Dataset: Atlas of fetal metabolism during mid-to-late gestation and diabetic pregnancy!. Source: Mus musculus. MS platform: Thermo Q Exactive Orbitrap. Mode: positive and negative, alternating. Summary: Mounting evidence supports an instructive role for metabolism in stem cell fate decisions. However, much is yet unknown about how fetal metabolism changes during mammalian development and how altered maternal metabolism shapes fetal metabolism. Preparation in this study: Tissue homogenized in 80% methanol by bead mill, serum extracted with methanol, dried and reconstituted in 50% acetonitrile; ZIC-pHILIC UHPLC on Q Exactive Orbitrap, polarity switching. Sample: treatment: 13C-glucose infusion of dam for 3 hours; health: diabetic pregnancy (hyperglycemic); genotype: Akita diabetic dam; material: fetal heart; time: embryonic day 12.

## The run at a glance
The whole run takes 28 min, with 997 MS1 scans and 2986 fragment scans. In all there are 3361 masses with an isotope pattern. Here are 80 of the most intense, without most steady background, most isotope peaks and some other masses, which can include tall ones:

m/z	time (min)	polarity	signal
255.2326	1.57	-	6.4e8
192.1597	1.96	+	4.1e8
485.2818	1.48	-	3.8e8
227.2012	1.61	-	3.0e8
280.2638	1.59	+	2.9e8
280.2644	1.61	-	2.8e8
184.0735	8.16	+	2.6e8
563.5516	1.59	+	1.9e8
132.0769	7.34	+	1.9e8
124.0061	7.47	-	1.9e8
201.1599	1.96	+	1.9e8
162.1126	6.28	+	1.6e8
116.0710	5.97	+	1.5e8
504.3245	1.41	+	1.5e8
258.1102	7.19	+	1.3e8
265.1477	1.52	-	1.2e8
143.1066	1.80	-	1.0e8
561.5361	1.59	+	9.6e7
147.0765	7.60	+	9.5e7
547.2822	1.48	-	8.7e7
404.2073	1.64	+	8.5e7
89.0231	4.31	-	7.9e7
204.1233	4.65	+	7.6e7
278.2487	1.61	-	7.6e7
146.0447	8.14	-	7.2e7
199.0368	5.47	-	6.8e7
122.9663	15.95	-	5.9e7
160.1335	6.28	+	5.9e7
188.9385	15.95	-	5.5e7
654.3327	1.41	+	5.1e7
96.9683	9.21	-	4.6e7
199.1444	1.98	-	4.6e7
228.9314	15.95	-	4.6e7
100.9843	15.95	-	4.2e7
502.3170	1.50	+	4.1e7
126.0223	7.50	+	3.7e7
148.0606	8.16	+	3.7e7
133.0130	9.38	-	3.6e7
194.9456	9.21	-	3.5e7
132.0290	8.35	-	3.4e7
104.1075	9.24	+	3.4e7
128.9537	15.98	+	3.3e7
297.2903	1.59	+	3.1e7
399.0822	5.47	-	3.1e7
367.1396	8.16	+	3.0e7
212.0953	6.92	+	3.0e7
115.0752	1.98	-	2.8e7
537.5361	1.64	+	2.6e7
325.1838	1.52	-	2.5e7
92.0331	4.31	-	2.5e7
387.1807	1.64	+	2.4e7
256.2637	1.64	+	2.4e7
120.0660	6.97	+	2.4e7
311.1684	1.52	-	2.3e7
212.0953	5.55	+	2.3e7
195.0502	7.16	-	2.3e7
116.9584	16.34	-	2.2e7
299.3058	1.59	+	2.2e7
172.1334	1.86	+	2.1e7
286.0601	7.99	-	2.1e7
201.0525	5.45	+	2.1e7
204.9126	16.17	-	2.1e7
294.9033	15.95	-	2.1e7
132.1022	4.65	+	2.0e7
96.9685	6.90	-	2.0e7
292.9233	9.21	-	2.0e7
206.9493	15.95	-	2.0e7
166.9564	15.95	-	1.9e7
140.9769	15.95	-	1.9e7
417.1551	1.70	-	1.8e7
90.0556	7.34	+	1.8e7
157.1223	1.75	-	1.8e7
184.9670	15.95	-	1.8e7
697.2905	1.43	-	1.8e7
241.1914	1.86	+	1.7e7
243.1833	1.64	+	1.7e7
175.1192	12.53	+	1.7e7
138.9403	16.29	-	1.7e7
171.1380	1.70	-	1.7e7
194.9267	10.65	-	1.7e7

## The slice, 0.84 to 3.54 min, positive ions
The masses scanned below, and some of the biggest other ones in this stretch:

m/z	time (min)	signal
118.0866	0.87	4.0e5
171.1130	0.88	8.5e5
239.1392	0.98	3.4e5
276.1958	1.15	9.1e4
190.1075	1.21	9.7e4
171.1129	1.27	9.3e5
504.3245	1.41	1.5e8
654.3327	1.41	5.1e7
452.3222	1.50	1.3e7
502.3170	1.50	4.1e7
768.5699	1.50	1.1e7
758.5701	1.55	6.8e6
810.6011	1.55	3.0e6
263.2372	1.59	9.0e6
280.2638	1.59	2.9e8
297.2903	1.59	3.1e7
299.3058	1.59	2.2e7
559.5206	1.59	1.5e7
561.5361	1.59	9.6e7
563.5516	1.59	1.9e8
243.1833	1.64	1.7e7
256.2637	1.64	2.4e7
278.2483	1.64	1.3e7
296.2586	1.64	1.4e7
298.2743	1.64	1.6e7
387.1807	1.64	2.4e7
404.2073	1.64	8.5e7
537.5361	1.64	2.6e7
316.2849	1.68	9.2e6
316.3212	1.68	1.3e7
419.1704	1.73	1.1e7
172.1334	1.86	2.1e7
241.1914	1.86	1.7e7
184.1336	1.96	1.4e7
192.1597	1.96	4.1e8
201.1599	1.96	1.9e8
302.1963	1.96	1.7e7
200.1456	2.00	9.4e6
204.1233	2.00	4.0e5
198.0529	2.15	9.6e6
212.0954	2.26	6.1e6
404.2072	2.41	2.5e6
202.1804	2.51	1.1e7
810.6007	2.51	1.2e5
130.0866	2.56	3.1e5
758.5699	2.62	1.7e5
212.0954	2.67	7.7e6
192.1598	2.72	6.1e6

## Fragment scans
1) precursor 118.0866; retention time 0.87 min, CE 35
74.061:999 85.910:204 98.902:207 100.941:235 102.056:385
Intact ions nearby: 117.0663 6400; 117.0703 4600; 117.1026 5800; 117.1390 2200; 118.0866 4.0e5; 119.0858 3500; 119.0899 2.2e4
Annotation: Ion formula C5H12NO2+; adduct and structure open.
Peak assignments: 102.056 = C4H8NO2+ (loss of CH4); 74.061 = C3H8NO+ (loss of C2H4O)

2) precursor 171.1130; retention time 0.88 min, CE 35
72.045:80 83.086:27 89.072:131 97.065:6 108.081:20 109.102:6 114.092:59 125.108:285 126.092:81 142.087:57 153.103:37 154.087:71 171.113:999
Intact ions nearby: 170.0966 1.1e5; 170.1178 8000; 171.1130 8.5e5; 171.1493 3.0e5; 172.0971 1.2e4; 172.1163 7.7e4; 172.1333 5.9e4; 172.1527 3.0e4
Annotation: Ion formula C8H15N2O2+; adduct and structure open.
Peak assignments: 171.113 = C8H15N2O2+ (precursor); 154.087 = C8H12NO2+ (loss of NH3); 153.103 = C8H13N2O+ (loss of H2O); 142.087 = C7H12NO2+ (loss of CH3N); 126.092 = C7H12NO+ (loss of CH3NO); 125.108 = C7H13N2+ (loss of CH2O2); 114.092 = C6H12NO+ (loss of C2H3NO); 108.081 = C7H10N+ (loss of CH5NO2); 89.072 = C3H9N2O+ (loss of C5H6O); 83.086 = C6H11+ (loss of C2H4N2O2); 72.045 = C3H6NO+ (loss of C5H9NO)
Structure candidates for C8H14N2O2 [M+H]+, most likely first: 1,5-diazecane-2,6-dione, O=C1CCCCNC(=O)CCN1, p=10%; none of these, p=90%

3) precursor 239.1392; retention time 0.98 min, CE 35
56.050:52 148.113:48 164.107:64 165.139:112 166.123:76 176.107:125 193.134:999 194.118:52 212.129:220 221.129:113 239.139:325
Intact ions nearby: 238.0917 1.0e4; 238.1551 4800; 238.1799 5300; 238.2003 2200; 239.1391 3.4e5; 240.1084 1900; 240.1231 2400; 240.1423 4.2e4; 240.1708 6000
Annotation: Ion formula C12H19N2O3+; adduct and structure open.
Peak assignments: 239.139 = C12H19N2O3+ (precursor); 221.129 = C12H17N2O2+ (loss of H2O); 212.129 = C11H18NO3+ (loss of HCN); 194.118 = C11H16NO2+ (loss of CH3NO); 193.134 = C11H17N2O+ (loss of CH2O2); 176.107 = C11H14NO+ (loss of CH5NO2); 166.123 = C10H16NO+ (loss of C2H3NO2); 165.139 = C10H17N2+ (loss of C2H2O3); 164.107 = C10H14NO+ (loss of C2H5NO2); 148.113 = C10H14N+ (loss of C2H5NO3); 56.050 = C3H6N+
Structure candidates for C12H18N2O3 [M+H]+, most likely first: O=C(O)C1C2CNCC(C2)C2CCCC(=O)N21, p=4%; 2-amino-6-(2-formyl-5-methylpyrrol-1-yl)hexanoic acid, Cc1ccc(C=O)n1CCCCC(N)C(=O)O (in silico), p=4%; O=C(O)C1CC2(CN1)CC1(CCCC1)NC2=O, p=3%; none of these, p=89%

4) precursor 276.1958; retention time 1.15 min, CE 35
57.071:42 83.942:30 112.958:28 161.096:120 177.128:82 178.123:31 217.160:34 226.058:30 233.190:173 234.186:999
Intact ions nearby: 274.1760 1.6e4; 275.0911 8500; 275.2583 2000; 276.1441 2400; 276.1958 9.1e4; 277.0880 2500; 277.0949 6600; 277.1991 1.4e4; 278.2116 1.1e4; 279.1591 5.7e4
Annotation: Ion formula C17H26NO2+; adduct and structure open.
Peak assignments: 234.186 = C15H24NO+ (loss of C2H2O); 233.190 = C16H25O+ (loss of HNCO); 177.128 = C12H17O+ (loss of C5H9NO); 161.096 = C11H13O+; 57.071 = C4H9+
Structure candidates for C17H25NO2 [M+H]+, most likely first: CC(C)(C)c1cc(C2CC(=O)N2)cc(C(C)(C)C)c1O (in silico), p=10%; 3-(3,5-ditert-butyl-2-hydroxyphenyl)prop-2-enamide, CC(C)(C)c1cc(C=CC(N)=O)c(O)c(C(C)(C)C)c1, p=3%; none of these, p=87%

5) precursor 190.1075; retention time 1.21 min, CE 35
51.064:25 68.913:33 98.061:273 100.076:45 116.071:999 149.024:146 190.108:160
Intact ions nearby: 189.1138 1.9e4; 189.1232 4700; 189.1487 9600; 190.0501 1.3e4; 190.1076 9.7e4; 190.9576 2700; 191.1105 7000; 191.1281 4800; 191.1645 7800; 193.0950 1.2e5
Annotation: Ion formula C8H16NO4+; adduct and structure open.
Peak assignments: 190.108 = C8H16NO4+ (precursor); 116.071 = C5H10NO2+ (loss of C3H6O2); 100.076 = C5H10NO+ (loss of C3H6O3); 98.061 = C5H8NO+ (loss of C3H8O3)

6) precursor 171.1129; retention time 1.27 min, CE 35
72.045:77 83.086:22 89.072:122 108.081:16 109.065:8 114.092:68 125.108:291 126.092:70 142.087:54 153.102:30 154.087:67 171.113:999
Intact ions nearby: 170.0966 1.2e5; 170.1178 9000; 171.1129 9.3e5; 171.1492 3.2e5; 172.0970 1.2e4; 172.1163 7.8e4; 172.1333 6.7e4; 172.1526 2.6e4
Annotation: Ion formula C8H15N2O2+; adduct and structure open.
Peak assignments: 171.113 = C8H15N2O2+ (precursor); 154.087 = C8H12NO2+ (loss of NH3); 153.102 = C8H13N2O+ (loss of H2O); 142.087 = C7H12NO2+ (loss of CH3N); 126.092 = C7H12NO+ (loss of CH3NO); 125.108 = C7H13N2+ (loss of CH2O2); 114.092 = C6H12NO+ (loss of C2H3NO); 108.081 = C7H10N+ (loss of CH5NO2); 89.072 = C3H9N2O+ (loss of C5H6O); 83.086 = C6H11+ (loss of C2H4N2O2); 72.045 = C3H6NO+ (loss of C5H9NO)
Structure candidates for C8H14N2O2 [M+H]+, most likely first: 1,5-diazecane-2,6-dione, O=C1CCCCNC(=O)CCN1, p=10%; none of these, p=90%

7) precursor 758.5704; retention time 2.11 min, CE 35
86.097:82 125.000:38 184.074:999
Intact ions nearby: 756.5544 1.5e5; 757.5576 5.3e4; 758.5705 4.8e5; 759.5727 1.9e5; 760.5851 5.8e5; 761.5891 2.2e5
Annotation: Fragments are those of a phosphatidylcholine. Mass fits PC 34:2, C42H80NO8P, as [M+H]+.
Peak assignments: 184.074 = C5H15NO4P+; 86.097 = C5H12N+

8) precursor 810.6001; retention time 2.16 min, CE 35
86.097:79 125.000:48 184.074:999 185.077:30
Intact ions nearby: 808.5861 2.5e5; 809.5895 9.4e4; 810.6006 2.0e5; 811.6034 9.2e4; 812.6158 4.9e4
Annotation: Lipid: PC 38:4 (C46H84NO8P, [M+H]+). Sum composition; the individual chains are not resolved.
Peak assignments: 184.074 = C5H15NO4P+; 125.000 = C2H6O4P+; 86.097 = C5H12N+

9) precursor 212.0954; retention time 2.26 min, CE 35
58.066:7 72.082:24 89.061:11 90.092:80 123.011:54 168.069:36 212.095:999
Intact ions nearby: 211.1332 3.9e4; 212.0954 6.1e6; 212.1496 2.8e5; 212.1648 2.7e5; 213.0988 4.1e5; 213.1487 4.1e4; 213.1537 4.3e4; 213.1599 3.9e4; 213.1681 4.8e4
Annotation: Ion formula C7H18NO4S+; adduct and structure open.
Peak assignments: 212.095 = C7H18NO4S+ (precursor); 168.069 = C5H14NO3S+ (loss of C2H4O); 123.011 = C3H7O3S+ (loss of C4H11NO); 90.092 = C4H12NO+; 89.061 = C4H9O2+; 72.082 = C4H10N+; 58.066 = C3H8N+

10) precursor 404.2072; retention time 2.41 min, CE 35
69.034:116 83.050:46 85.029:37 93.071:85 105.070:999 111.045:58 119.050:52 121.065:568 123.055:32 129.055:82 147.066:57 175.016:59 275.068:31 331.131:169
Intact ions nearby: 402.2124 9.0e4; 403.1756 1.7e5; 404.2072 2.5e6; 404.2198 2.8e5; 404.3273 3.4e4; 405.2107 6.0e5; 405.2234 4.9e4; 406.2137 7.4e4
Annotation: Ion formula C22H30NO6+; adduct and structure open.
Peak assignments: 147.066 = C6H11O4+; 129.055 = C6H9O3+; 121.065 = C8H9O+; 119.050 = C8H7O+; 111.045 = C6H7O2+; 105.070 = C8H9+; 93.071 = C7H9+; 83.050 = C5H7O+; 69.034 = C4H5O+

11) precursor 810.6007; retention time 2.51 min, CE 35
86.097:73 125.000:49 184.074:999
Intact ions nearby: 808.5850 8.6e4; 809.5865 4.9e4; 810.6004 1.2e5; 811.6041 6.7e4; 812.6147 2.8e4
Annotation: Level 3: PC 38:4 | C46H84NO8P | [M+H]+.
Peak assignments: 184.074 = C5H15NO4P+; 125.000 = C2H6O4P+; 86.097 = C5H12N+

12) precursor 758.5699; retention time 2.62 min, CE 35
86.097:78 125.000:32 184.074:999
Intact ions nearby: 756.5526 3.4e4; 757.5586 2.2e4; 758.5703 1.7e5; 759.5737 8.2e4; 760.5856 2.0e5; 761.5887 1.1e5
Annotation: PC 34:2, C42H80NO8P, [M+H]+; phosphatidylcholine by its class-specific fragments.
Peak assignments: 184.074 = C5H15NO4P+; 86.097 = C5H12N+

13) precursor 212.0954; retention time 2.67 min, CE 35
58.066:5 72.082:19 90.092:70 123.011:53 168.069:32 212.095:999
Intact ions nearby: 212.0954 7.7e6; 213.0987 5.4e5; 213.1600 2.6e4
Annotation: Ion formula C7H18NO4S+; adduct and structure open. Class: Organic sulfonic acids and derivatives.
Peak assignments: 212.095 = C7H18NO4S+ (precursor); 168.069 = C5H14NO3S+ (loss of C2H4O); 123.011 = C3H7O3S+ (loss of C4H11NO); 90.092 = C4H12NO+; 72.082 = C4H10N+; 58.066 = C3H8N+

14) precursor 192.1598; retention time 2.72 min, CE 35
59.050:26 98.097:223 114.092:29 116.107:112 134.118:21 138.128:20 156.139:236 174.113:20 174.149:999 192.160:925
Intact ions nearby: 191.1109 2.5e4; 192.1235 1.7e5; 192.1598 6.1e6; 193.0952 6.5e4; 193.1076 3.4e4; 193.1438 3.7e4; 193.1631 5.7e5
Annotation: C9H21NO3, seen as [M+H]+. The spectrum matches Triisopropanolamine, CC(O)CN(CC(C)O)CC(C)O (MSI level 2).
Peak assignments: 192.160 = C9H22NO3+ (precursor); 174.149 = C9H20NO2+ (loss of H2O); 156.139 = C9H18NO+ (loss of 2 H2O); 138.128 = C9H16N+ (loss of 3 H2O); 116.107 = C6H14NO+ (loss of C3H8O2); 114.092 = C6H12NO+; 98.097 = C6H12N+; 59.050 = C3H7O+

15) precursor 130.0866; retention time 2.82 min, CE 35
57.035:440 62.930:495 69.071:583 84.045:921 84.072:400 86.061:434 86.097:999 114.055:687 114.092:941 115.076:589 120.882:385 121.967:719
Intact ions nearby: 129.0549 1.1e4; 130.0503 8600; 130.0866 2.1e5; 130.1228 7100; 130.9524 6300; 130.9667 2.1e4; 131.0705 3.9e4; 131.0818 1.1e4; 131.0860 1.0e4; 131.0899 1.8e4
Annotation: Ion formula C6H12NO2+; adduct and structure open.
Peak assignments: 114.055 = C5H8NO2+ (loss of CH4); 86.097 = C5H12N+ (loss of CO2); 86.061 = C4H8NO+ (loss of C2H4O); 84.045 = C4H6NO+ (loss of C2H6O); 69.071 = C5H9+ (loss of CH3NO2); 57.035 = C3H5O+ (loss of C3H7NO)

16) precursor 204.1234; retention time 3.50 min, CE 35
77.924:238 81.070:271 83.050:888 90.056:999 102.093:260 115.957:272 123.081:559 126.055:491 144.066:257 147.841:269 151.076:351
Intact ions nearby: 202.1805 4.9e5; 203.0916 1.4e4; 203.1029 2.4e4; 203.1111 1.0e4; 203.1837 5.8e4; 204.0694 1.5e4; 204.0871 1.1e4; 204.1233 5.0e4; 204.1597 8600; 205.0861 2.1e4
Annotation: Tentative composition C9H18NO4+.
Peak assignments: 151.076 = C9H11O2+ (loss of 2 H2O + NH3); 144.066 = C6H10NO3+ (loss of C3H8O); 126.055 = C6H8NO2+; 123.081 = C8H11O+; 90.056 = C3H8NO2+; 83.050 = C5H7O+; 81.070 = C6H9+

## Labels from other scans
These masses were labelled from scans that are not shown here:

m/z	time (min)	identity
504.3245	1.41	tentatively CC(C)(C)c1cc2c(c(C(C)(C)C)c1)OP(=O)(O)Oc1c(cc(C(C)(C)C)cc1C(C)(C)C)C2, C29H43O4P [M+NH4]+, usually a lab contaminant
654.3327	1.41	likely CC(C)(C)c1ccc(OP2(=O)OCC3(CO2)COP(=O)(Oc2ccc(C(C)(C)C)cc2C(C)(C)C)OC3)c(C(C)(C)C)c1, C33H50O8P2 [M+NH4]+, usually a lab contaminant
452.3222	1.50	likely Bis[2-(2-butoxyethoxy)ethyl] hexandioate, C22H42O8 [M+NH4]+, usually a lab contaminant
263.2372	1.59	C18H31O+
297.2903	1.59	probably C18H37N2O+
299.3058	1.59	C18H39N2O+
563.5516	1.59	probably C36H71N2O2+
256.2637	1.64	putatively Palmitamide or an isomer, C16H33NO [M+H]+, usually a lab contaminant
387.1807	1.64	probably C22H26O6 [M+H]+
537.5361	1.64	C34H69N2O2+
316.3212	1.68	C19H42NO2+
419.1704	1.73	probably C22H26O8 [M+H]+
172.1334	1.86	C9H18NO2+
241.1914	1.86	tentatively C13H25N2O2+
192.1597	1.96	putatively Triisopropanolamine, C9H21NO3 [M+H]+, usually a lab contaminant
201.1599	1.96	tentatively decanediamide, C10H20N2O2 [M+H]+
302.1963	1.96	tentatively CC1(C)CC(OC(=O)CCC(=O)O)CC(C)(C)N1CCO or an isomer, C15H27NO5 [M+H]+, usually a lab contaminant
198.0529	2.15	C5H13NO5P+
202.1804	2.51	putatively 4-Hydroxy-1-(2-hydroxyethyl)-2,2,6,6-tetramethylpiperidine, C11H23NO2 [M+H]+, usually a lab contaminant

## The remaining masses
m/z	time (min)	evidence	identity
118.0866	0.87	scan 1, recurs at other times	C5H12NO2+ (perhaps background, or a peak's tail)
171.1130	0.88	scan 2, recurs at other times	C8H15N2O2+ (perhaps background, or a peak's tail)
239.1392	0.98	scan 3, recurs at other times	C12H19N2O3+ (perhaps background, or a peak's tail)
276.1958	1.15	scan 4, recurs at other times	C17H26NO2+ (perhaps background, or a peak's tail)
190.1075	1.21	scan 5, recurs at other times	C8H16NO4+ (perhaps background, or a peak's tail)
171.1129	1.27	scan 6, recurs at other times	C8H15N2O2+ (perhaps background, or a peak's tail)
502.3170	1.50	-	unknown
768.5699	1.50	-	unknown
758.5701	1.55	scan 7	PC 34:2, C42H80NO8P [M+H]+
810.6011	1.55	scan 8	PC 38:4, C46H84NO8P [M+H]+
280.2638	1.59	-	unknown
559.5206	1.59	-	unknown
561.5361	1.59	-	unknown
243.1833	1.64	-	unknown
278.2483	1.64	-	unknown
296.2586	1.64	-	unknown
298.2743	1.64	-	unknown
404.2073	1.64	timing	probably [M+NH4]+ of the molecule that gives 387.1807 (C22H26O6)
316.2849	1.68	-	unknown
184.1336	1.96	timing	probably [M+H-NH3]+ of the molecule that gives 201.1599 (tentatively decanediamide)
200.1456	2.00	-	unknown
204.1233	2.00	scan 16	tentatively C9H18NO4+
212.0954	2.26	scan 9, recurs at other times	C7H18NO4S+ (perhaps background, or a peak's tail)
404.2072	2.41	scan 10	C22H30NO6+
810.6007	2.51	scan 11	PC 38:4, C46H84NO8P [M+H]+
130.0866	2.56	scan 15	C6H12NO2+
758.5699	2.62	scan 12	PC 34:2, C42H80NO8P [M+H]+
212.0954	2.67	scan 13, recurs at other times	C7H18NO4S+ (perhaps background, or a peak's tail)
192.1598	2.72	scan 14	putatively Triisopropanolamine, C9H21NO3 [M+H]+, usually a lab contaminant

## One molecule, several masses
- At 1.64 min, 2 masses probably come from one molecule, C22H26O6: 387.1807 [M+H]+ and 404.2073 [M+NH4]+.
- At 1.96 min, 2 masses probably come from one molecule, tentatively decanediamide (C10H20N2O2): 201.1599 [M+H]+ and 184.1336 [M+H-NH3]+.